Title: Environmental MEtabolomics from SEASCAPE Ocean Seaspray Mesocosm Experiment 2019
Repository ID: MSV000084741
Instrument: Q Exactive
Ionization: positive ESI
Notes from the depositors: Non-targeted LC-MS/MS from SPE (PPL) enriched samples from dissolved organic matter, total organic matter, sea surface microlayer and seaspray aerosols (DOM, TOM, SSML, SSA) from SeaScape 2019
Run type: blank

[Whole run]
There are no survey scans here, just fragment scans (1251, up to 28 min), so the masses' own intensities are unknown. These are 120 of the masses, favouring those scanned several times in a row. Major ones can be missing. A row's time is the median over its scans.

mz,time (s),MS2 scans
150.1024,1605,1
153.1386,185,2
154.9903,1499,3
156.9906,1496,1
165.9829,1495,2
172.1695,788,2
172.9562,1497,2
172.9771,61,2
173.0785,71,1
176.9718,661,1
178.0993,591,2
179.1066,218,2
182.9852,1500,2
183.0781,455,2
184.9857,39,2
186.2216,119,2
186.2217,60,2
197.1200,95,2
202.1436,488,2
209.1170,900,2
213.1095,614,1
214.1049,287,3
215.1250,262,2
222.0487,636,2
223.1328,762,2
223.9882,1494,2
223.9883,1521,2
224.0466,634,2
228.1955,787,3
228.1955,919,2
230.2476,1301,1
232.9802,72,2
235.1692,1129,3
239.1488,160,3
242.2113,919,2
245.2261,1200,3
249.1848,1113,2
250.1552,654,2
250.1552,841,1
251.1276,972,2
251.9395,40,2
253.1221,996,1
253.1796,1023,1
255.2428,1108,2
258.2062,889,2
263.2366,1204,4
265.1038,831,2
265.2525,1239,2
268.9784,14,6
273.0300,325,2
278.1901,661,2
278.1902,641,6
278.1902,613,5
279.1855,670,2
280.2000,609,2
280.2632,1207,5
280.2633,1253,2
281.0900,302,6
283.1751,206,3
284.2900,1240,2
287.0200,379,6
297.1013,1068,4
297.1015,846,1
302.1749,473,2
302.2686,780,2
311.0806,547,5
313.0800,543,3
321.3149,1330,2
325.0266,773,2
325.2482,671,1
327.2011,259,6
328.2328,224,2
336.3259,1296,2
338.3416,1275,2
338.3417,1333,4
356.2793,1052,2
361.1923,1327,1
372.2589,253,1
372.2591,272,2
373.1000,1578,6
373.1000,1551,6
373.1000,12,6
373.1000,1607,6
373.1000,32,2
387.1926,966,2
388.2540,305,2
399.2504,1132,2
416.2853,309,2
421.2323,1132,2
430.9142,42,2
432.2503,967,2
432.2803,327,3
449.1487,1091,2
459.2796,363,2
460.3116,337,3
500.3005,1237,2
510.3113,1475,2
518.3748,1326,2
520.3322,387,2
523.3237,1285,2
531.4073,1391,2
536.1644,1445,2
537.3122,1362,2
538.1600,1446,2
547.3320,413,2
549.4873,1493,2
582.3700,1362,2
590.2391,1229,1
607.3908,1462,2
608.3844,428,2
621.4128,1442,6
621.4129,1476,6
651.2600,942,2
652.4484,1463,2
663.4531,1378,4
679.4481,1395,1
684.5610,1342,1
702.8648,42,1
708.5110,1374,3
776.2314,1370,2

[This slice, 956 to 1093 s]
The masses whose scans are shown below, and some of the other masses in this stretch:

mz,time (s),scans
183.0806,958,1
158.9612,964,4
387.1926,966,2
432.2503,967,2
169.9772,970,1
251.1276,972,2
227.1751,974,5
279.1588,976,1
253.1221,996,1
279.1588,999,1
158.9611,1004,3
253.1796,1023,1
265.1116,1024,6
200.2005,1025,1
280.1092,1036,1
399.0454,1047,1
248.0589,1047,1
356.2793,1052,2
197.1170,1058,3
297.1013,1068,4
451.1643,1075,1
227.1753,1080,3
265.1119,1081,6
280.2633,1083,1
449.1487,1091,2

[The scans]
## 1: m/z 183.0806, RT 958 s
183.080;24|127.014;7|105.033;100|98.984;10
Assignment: Ion formula probably C13H11O+. This spectrum alone may not be enough to confirm it. (p = 0.70).
Assigned peaks: 183.080 = precursor | 105.033 = C7H5O+ (loss of C6H6)
Structure candidates for C13H10O [M+H]+, most likely first: 0.52 Benzophenone, O=C(c1ccccc1)c1ccccc1 | 0.03 1-phenylhepta-3,5-diyn-1-one, CC#CC#CCC(=O)c1ccccc1 | 0.45 something else

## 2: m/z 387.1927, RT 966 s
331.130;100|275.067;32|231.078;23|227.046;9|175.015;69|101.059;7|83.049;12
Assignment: Mass differences fit C4H8 to 331.130. Ranked ion formulas (unconfirmed): C19H32O6P+ 0.61; C24H28NaO3+ 0.11. Assuming C19H32O6P+: assigned ions: 331.130 C15H24O6P+, 275.067 C11H16O6P+, 231.078 C10H16O4P+, 227.046 C10H12O4P+, 175.015 C6H8O4P+, 101.059 C5H9O2+, 83.049 C5H7O+.

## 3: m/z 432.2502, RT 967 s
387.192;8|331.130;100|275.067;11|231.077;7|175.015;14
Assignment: Ion formula probably C21H39NO6P+. This ion alone may not settle the call. (p = 0.68).
Assigned peaks: 387.192 = C19H32O6P+ (loss of C2H7N) | 331.130 = C15H24O6P+ | 275.067 = C11H16O6P+ | 231.077 = C10H16O4P+ | 175.015 = C6H8O4P+

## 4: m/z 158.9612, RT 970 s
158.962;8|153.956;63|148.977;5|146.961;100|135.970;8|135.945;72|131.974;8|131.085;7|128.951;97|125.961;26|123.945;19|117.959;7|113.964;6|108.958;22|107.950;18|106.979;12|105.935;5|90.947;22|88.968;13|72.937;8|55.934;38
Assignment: Reads as inorganic or metal-containing ion. (p = 0.80)

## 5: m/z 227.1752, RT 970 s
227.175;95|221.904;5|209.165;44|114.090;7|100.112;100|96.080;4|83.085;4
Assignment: Likely formula C12H22N2O2 ([M+H]+, ion C12H23N2O2+). (p = 0.81).
Assigned peaks: 227.175 = precursor | 209.165 = C12H21N2O+ (loss of H2O) | 114.090 = C6H12NO+ | 100.112 = C6H14N+ | 96.080 = C6H10N+ | 83.085 = C6H11+
Structure candidates for C12H22N2O2 [M+H]+, most likely first: 0.37 1,8-diazacyclotetradecane-2,7-dione, O=C1CCCCC(=O)NCCCCCCN1 | 0.63 something else

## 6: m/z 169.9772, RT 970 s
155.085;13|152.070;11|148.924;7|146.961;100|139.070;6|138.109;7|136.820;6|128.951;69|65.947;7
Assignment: Reads as inorganic or metal-containing ion. (p = 0.80)

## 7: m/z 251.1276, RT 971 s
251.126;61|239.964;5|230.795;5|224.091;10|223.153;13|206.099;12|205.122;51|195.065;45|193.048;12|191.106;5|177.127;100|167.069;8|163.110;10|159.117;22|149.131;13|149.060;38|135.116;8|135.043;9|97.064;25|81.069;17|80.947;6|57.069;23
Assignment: Likely formula C14H18O4 ([M+H]+, ion C14H19O4+). (p = 0.86).
Assigned peaks: 251.126 = precursor | 205.122 = C13H17O2+ (loss of CH2O2) | 195.065 = C10H11O4+ (loss of C4H8) | 191.106 = C12H15O2+ (loss of C2H4O2) | 177.127 = C12H17O+ (loss of C2H2O3) | 159.117 = C12H15+ (loss of C2H4O4) | 149.060 = C9H9O2+ | 135.116 = C10H15+ | 97.064 = C6H9O+ | 81.069 = C6H9+ | 57.069 = C4H9+
Structure candidates for C14H18O4 [M+H]+, most likely first: 0.08 CC1=C(C)C2(C)OC1(C)C1(C)C(=O)OC(=O)C21C | 0.05 3,6-ditert-butylfuro[3,2-b]furan-2,5-dione, CC(C)(C)C1=C2OC(=O)C(C(C)(C)C)=C2OC1=O | 0.03 C=CC1(C)COC(=O)C12OC(C(C)CC)=CC2=O | 0.84 something else

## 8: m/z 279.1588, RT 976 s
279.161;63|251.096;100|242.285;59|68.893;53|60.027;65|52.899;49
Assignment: Ion formula probably C16H23O4+.

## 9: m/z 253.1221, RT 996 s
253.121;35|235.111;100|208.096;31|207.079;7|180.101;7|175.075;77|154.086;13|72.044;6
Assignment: Mass differences fit H2O to 235.111, C6H6 to 175.075. By mass alone: 72.044 C3H6NO+.

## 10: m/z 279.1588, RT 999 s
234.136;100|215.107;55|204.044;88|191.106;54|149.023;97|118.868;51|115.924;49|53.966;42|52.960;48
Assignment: Likely formula C16H22O4 ([M+H]+, ion C16H23O4+).

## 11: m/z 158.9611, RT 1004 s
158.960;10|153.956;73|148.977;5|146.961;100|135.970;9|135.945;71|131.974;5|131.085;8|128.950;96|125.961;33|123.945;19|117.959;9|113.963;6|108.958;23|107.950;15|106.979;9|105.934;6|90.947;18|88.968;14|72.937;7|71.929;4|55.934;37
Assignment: Reads as inorganic or metal-containing ion. (p = 0.80)

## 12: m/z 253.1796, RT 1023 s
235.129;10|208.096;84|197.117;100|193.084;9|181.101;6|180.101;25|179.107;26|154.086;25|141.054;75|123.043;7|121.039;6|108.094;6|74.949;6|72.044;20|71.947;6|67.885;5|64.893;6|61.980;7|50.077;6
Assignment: Likely formula C15H24O3 ([M+H]+, ion C15H25O3+). (p = 0.87).
Assigned peaks: 197.117 = C11H17O3+ (loss of C4H8) | 179.107 = C11H15O2+ (loss of C4H10O) | 141.054 = C7H9O3+ | 123.043 = C7H7O2+

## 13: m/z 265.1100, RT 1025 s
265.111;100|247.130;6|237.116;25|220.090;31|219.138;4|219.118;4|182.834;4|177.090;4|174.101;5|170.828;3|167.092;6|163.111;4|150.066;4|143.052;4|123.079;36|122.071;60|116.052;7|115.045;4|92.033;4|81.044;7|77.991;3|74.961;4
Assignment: By mass alone: 167.092 C7H11N4O+, 163.111 C11H15O+, 122.071 C6H8N3+, 81.044 C4H5N2+.

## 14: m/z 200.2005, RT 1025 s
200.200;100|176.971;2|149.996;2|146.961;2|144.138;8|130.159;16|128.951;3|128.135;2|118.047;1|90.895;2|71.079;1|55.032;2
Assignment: Likely formula C12H25NO ([M+H]+, ion C12H26NO+). (p = 0.94).
Assigned peaks: 200.200 = precursor | 144.138 = C8H18NO+ (loss of C4H8) | 130.159 = C8H20N+ (loss of C4H6O)
Structure candidates for C12H25NO [M+H]+, most likely first: 0.13 N,N-dibutylbutanamide, CCCCN(CCCC)C(=O)CCC | 0.08 N,N-dibutyl-2-methylpropanamide, CCCCN(CCCC)C(=O)C(C)C | 0.79 something else

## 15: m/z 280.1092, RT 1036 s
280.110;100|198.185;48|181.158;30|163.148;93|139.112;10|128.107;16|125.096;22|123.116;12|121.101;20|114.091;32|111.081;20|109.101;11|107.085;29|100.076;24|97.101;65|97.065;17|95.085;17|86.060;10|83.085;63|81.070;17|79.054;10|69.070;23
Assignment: Ranked ion formulas (unconfirmed): C14H19NO3P+ 0.53. The first would be C14H18NO3P as [M+H]+. Assuming C14H19NO3P+: fragments: 163.148 C12H19+, 123.116 C9H15+, 121.101 C9H13+, 109.101 C8H13+, 107.085 C8H11+, 97.101 C7H13+, 95.085 C7H11+, 83.085 C6H11+, 81.070 C6H9+, 79.054 C6H7+, 69.070 C5H9+.

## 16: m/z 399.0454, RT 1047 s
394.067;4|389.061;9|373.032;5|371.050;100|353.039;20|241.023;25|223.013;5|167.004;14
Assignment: Mass differences fit CO to 371.050, CH2O2 to 353.039.

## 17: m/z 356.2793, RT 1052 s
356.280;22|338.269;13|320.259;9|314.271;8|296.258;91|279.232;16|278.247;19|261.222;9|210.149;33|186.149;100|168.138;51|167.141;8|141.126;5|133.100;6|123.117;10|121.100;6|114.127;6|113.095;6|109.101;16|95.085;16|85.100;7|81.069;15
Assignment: Ion formula C20H38NO4+; adduct and structure open. (p = 0.98).
Assigned peaks: 356.280 = precursor | 338.269 = C20H36NO3+ (loss of H2O) | 320.259 = C20H34NO2+ (loss of 2 H2O) | 296.258 = C18H34NO2+ (loss of C2H4O2) | 279.232 = C18H31O2+ (loss of C2H7NO2) | 278.247 = C18H32NO+ (loss of C2H6O3) | 261.222 = C18H29O+ | 210.149 = C12H20NO2+ | 186.149 = C10H20NO2+ | 168.138 = C10H18NO+ | 141.126 = C9H17O+ | 123.117 = C9H15+ | 121.100 = C9H13+ | 114.127 = C7H16N+ | 113.095 = C7H13O+ | 109.101 = C8H13+ | 95.085 = C7H11+ | 85.100 = C6H13+ | 81.069 = C6H9+

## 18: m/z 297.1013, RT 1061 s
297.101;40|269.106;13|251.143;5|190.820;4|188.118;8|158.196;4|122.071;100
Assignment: Ion formula probably C12H17N4O3S+. (p = 0.78).
Assigned peaks: 297.101 = precursor | 269.106 = C11H17N4O2S+ (loss of CO) | 188.118 = C11H14N3+ | 122.071 = C6H8N3+

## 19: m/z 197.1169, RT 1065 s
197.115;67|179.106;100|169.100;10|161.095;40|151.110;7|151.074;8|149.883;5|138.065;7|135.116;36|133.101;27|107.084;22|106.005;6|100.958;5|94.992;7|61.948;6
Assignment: Tentatively Loliolide, CC1(C)CC(O)CC2(C)OC(=O)C=C12 or a related isomer (C11H16O3, [M+H]+). (p = 0.53).
Assigned peaks: 197.115 = precursor | 179.106 = C11H15O2+ (loss of H2O) | 161.095 = C11H13O+ (loss of 2 H2O) | 151.074 = C9H11O2+ (loss of C2H6O) | 135.116 = C10H15+ (loss of CH2O3) | 133.101 = C10H13+ (loss of CH2O2 + H2O) | 107.084 = C8H11+ (loss of C3H6O3)
Structure candidates for C11H16O3 [M+H]+, most likely first: 0.40 Loliolide, CC1(C)CC(O)CC2(C)OC(=O)C=C12 | 0.60 something else

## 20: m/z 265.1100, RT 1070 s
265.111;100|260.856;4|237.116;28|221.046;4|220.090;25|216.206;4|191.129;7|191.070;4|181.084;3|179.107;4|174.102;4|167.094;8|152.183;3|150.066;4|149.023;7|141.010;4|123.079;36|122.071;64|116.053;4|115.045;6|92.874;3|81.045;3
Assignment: Mass differences fit CO to 237.116. By mass alone: 174.102 C10H12N3+, 122.071 C6H8N3+, 81.045 C4H5N2+.

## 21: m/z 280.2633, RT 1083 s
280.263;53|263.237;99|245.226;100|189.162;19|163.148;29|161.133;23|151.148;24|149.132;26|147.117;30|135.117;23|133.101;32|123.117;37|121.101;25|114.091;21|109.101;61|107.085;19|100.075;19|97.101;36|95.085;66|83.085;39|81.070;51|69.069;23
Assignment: Likely the lipid FA 18:2 amide (C18H33NO, [M+H]+). (p = 0.78).
Assigned peaks: 280.263 = precursor | 263.237 = C18H31O+ (loss of NH3) | 245.226 = C18H29+ (loss of H2O + NH3) | 163.148 = C12H19+ | 151.148 = C11H19+ | 149.132 = C11H17+ | 147.117 = C11H15+ | 135.117 = C10H15+ | 133.101 = C10H13+ | 123.117 = C9H15+ | 121.101 = C9H13+ | 114.091 = C6H12NO+ | 109.101 = C8H13+ | 107.085 = C8H11+ | 100.075 = C5H10NO+ | 97.101 = C7H13+ | 95.085 = C7H11+ | 83.085 = C6H11+ | 81.070 = C6H9+ | 69.069 = C5H9+

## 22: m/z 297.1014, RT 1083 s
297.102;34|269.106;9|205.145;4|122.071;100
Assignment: Ion formula probably C12H17N4O3S+. (p = 0.78).
Assigned peaks: 297.102 = precursor | 269.106 = C11H17N4O2S+ (loss of CO) | 205.145 = C11H17N4+ (loss of CO3S) | 122.071 = C6H8N3+

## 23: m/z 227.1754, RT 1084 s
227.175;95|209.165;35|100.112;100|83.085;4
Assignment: Likely formula C12H22N2O2 ([M+H]+, ion C12H23N2O2+). (p = 0.82).
Assigned peaks: 227.175 = precursor | 209.165 = C12H21N2O+ (loss of H2O) | 100.112 = C6H14N+ | 83.085 = C6H11+
Structure candidates for C12H22N2O2 [M+H]+, most likely first: 0.37 1,8-diazacyclotetradecane-2,7-dione, O=C1CCCCC(=O)NCCCCCCN1 | 0.63 something else

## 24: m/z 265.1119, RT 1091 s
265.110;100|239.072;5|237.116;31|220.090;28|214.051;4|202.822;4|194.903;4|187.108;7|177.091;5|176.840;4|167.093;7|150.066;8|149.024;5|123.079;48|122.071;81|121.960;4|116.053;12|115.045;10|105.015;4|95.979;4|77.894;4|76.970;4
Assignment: Ion formula probably C12H17N4OS+. (p = 0.80).
Assigned peaks: 265.110 = precursor | 237.116 = C11H17N4S+ (loss of CO) | 220.090 = C11H14N3S+ (loss of CH3NO) | 167.093 = C7H11N4O+ (loss of C5H6S) | 150.066 = C7H8N3O+ | 123.079 = C6H9N3+• | 122.071 = C6H8N3+ | 116.053 = C5H10NS+

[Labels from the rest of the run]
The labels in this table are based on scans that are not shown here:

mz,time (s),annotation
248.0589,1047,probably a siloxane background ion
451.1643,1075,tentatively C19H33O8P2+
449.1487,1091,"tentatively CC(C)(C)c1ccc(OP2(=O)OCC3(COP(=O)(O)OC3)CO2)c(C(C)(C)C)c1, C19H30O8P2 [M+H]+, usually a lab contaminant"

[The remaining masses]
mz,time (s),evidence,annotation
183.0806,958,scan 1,tentatively C13H11O+
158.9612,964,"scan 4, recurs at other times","probably an inorganic or metal-containing ion (perhaps background, or a peak's tail)"
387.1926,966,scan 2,unknown
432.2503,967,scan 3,tentatively C21H39NO6P+
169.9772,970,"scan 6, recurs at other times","probably an inorganic or metal-containing ion (perhaps background, or a peak's tail)"
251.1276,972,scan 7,probably C14H18O4 [M+H]+
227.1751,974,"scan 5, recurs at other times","probably C12H22N2O2 [M+H]+ (perhaps background, or a peak's tail)"
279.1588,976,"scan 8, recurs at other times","tentatively C16H23O4+ (perhaps background, or a peak's tail)"
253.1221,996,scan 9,unknown
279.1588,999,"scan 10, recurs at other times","probably C16H22O4 [M+H]+ (perhaps background, or a peak's tail)"
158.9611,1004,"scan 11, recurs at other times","probably an inorganic or metal-containing ion (perhaps background, or a peak's tail)"
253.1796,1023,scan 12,probably C15H24O3 [M+H]+
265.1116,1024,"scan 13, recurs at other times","unknown (perhaps background, or a peak's tail)"
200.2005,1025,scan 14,probably C12H25NO [M+H]+
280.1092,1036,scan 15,unknown
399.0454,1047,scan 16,unknown
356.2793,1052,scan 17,C20H38NO4+
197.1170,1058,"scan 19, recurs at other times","tentatively Loliolide or an isomer, C11H16O3 [M+H]+ (perhaps background, or a peak's tail)"
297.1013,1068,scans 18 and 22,tentatively C12H17N4O3S+
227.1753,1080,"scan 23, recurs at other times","probably C12H22N2O2 [M+H]+ (perhaps background, or a peak's tail)"
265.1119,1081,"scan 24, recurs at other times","tentatively C12H17N4OS+ (perhaps background, or a peak's tail)"
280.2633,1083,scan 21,"likely FA 18:2 amide, C18H33NO [M+H]+"